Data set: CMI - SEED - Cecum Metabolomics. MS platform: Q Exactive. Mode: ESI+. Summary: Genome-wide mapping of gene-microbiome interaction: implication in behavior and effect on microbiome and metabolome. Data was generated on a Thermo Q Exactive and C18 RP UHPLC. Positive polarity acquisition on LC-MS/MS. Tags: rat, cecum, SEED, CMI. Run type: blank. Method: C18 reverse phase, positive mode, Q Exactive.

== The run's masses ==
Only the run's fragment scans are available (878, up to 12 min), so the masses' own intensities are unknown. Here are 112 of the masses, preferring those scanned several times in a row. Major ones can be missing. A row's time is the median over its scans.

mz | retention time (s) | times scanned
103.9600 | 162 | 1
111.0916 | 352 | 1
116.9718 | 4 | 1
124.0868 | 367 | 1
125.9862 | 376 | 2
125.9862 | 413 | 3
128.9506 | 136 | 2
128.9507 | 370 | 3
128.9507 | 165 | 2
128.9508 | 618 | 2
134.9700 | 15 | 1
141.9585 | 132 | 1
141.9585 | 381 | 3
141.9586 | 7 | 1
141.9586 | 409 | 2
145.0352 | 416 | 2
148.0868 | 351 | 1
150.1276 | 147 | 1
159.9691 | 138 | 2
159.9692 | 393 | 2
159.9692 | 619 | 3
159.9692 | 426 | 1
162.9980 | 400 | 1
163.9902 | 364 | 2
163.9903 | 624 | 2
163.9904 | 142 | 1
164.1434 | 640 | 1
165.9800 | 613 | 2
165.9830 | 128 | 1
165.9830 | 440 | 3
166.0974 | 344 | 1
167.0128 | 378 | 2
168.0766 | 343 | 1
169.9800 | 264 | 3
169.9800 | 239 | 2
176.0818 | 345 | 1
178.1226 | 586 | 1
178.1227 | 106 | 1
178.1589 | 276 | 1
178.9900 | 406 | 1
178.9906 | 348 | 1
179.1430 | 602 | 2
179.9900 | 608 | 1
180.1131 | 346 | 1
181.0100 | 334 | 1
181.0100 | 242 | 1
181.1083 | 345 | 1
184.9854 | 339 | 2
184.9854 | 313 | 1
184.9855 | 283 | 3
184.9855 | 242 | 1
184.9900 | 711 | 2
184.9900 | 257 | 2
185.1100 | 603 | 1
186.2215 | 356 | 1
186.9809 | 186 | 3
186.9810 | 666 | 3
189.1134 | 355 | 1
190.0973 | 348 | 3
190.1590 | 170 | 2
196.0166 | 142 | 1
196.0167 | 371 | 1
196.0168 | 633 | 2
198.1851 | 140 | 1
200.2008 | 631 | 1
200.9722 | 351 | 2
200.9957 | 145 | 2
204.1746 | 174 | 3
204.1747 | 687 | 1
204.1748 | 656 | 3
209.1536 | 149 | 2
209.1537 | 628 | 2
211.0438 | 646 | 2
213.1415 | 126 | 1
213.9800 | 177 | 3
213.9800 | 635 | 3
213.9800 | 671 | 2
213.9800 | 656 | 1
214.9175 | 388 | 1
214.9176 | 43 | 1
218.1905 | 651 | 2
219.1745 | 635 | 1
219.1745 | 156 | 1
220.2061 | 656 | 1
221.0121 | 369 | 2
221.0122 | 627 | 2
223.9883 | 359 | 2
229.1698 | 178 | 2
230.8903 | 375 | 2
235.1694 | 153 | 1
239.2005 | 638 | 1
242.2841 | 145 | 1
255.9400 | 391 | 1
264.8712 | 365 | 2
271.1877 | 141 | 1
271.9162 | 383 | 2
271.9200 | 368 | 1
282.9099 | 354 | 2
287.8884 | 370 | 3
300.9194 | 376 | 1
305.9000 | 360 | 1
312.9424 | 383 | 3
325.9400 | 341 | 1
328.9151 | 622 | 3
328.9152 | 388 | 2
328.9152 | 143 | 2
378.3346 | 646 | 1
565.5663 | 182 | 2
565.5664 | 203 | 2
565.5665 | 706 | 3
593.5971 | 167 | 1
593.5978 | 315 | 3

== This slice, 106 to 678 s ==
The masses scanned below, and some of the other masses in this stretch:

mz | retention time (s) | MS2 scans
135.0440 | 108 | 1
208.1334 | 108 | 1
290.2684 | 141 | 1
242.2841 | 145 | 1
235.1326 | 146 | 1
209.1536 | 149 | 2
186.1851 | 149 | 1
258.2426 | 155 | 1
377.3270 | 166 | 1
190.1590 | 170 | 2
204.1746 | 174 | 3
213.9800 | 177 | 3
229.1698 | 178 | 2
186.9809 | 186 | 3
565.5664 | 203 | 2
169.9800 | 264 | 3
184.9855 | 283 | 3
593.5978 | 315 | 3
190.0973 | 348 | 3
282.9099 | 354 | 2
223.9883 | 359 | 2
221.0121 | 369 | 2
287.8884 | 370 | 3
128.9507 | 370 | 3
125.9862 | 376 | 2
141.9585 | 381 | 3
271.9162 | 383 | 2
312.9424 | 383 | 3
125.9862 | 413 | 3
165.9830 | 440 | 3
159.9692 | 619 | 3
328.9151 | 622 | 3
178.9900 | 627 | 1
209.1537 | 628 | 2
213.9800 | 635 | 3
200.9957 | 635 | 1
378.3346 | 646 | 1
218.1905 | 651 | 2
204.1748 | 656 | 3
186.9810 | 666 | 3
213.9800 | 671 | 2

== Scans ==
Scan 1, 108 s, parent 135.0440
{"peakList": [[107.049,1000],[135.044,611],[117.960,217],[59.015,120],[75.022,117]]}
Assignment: Composition C8H7O2+; not identified further. Possibly formed in the source. Confidence 1.00.
Annotated peaks: 107.049 = C7H7O+; 135.044 = C8H7O2+ (precursor)

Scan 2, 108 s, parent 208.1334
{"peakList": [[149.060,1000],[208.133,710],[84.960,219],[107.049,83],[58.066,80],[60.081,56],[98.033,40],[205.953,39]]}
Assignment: Composition C12H18NO2+; not identified further. Confidence 1.00.
Annotated peaks: 58.066 = C3H8N+; 60.081 = C3H10N+; 107.049 = C7H7O+; 149.060 = C9H9O2+; 208.133 = C12H18NO2+ (precursor)

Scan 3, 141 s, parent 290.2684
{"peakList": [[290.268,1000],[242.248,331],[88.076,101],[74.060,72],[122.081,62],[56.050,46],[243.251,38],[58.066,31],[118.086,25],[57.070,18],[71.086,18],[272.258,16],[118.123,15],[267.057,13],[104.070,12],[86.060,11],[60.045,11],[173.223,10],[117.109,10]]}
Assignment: Composition C16H36NO3+; not identified further. Confidence 0.99. Class: Organonitrogen compounds.
Annotated peaks: 56.050 = C3H6N+; 57.070 = C4H9+; 58.066 = C3H8N+; 71.086 = C5H11+; 74.060 = C3H8NO+; 88.076 = C4H10NO+; 118.086 = C5H12NO2+; 118.123 = C6H16NO+; 122.081 = C4H12NO3+; 242.248 = C15H32NO+; 272.258 = C16H34NO2+; 290.268 = C16H36NO3+ (precursor)

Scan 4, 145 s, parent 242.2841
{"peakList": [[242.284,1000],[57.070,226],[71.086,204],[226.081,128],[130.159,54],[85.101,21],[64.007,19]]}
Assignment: Composition C16H36N+; not identified further. Confidence 1.00. Class: Organonitrogen compounds.
Annotated peaks: 57.070 = C4H9+; 71.086 = C5H11+; 85.101 = C6H13+; 130.159 = C8H20N+; 242.284 = C16H36N+ (precursor)

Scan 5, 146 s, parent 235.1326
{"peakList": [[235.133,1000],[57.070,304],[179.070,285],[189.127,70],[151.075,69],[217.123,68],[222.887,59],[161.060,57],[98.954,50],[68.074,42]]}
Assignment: Composition C14H19O3+; not identified further. Confidence 1.00.
Annotated peaks: 57.070 = C4H9+; 151.075 = C9H11O2+; 161.060 = C10H9O2+; 179.070 = C10H11O3+; 189.127 = C13H17O+; 217.123 = C14H17O2+; 235.133 = C14H19O3+ (precursor)

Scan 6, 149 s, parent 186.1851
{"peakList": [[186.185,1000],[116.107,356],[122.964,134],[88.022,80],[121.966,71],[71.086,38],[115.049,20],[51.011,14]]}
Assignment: Ion C11H24NO+, likely [M+H]+ of C11H23NO; structure open. Confidence 0.98.
Ranked candidates for C11H23NO [M+H]+: CCC(C)CNC(=O)C(C)C(C)C (in silico), p=0.10; N-[(2S)-2-methylbutyl]hexanamide, CCCCCC(=O)NCC(C)CC, p=0.06; 3-methyl-N-(2-methylbutyl)pentanamide, CCC(C)CNC(=O)CC(C)CC, p=0.06; N-pentylhexanamide, CCCCCNC(=O)CCCCC, p=0.04; other, p=0.74
Annotated peaks: 71.086 = C5H11+; 116.107 = C6H14NO+; 186.185 = C11H24NO+ (precursor)

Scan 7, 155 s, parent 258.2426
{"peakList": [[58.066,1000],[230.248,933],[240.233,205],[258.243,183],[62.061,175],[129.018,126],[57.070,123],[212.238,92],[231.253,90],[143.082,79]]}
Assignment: Ion C15H32NO2+, likely [M+H]+ of C15H31NO2; structure open. Confidence 0.88.
Ranked candidates for C15H31NO2 [M+H]+: CCCCCCCCCCCCN(C=O)CCO (in silico), p=0.20; other, p=0.80
Annotated peaks: 57.070 = C4H9+; 58.066 = C3H8N+; 62.061 = C2H8NO+; 212.238 = C14H30N+; 230.248 = C14H32NO+; 240.233 = C15H30NO+; 258.243 = C15H32NO2+ (precursor)

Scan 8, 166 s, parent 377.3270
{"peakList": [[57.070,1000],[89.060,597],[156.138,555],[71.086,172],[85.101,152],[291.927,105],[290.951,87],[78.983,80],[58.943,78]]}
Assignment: Ion C21H45O5+, likely [M+H]+ of C21H44O5; structure open. Confidence 0.96. Class: Organooxygen compounds.
Ranked candidates for C21H44O5 [M+H]+: 2-[2-[2-(2-tridecoxyethoxy)ethoxy]ethoxy]ethanol, CCCCCCCCCCCCCOCCOCCOCCOCCO, p=0.48; other, p=0.52
Annotated peaks: 57.070 = C4H9+; 71.086 = C5H11+; 85.101 = C6H13+

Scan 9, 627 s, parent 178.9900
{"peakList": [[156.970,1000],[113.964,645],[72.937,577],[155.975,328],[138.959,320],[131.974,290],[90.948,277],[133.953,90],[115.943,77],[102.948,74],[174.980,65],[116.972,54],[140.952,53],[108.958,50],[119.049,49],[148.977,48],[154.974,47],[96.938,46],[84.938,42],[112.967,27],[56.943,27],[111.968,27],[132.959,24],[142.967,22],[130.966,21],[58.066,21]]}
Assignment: Reads as inorganic or metal-containing ion. Confidence 0.80.

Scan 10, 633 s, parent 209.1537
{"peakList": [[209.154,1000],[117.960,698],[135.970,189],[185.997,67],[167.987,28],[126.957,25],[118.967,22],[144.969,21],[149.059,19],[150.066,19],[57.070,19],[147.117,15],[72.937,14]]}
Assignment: Tentative composition C13H21O2+. A better scan would help confirm this.

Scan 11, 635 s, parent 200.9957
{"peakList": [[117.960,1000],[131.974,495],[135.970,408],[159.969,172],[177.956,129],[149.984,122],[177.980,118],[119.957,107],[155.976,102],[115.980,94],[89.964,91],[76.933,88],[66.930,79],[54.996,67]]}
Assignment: Reads as inorganic or metal-containing ion. Confidence 0.80.

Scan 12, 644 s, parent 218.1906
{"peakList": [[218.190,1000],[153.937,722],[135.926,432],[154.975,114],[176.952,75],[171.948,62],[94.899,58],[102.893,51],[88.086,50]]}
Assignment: Reads as inorganic or metal-containing ion. Confidence 0.80.

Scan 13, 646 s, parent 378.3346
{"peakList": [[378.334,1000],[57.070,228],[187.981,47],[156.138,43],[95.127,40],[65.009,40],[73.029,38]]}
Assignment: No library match. Formula candidates: C24H44NO2+, score 0.28.

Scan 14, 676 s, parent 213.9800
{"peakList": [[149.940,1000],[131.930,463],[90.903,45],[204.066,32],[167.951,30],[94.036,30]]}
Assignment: Reads as inorganic or metal-containing ion. Confidence 0.80.

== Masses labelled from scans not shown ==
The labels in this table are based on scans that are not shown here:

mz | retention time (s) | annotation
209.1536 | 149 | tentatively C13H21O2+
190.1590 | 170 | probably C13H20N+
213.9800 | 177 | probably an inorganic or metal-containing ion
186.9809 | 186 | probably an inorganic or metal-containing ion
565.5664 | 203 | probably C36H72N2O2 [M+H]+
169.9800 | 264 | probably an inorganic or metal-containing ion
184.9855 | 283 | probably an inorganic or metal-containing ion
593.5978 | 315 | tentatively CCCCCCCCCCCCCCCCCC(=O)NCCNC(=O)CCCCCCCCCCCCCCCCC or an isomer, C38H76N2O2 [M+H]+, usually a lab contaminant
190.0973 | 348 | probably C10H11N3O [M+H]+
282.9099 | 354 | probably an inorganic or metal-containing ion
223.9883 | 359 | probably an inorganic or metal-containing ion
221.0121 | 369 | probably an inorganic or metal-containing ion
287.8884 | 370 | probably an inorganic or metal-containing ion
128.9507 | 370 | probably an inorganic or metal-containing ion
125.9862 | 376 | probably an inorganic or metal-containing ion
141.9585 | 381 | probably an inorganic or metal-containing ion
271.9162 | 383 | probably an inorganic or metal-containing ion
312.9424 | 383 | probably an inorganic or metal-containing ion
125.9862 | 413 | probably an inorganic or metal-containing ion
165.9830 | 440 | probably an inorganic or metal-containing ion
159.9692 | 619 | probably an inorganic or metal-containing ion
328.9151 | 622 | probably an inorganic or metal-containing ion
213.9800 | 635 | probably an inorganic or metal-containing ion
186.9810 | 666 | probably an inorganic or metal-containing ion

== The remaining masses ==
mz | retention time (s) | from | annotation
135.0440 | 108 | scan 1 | C8H7O2+
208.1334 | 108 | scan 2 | C12H18NO2+
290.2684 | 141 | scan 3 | C16H36NO3+
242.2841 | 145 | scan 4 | C16H36N+
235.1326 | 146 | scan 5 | C14H19O3+
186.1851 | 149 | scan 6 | probably C11H23NO [M+H]+
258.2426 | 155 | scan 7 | probably C15H31NO2 [M+H]+
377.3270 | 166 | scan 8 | probably C21H44O5 [M+H]+
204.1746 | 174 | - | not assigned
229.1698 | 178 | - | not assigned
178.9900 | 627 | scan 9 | probably an inorganic or metal-containing ion
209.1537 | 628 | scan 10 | tentatively C13H21O2+
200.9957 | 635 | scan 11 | probably an inorganic or metal-containing ion
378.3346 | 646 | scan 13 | not assigned
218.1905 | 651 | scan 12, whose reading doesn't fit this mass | not assigned
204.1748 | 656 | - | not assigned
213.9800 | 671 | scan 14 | probably an inorganic or metal-containing ion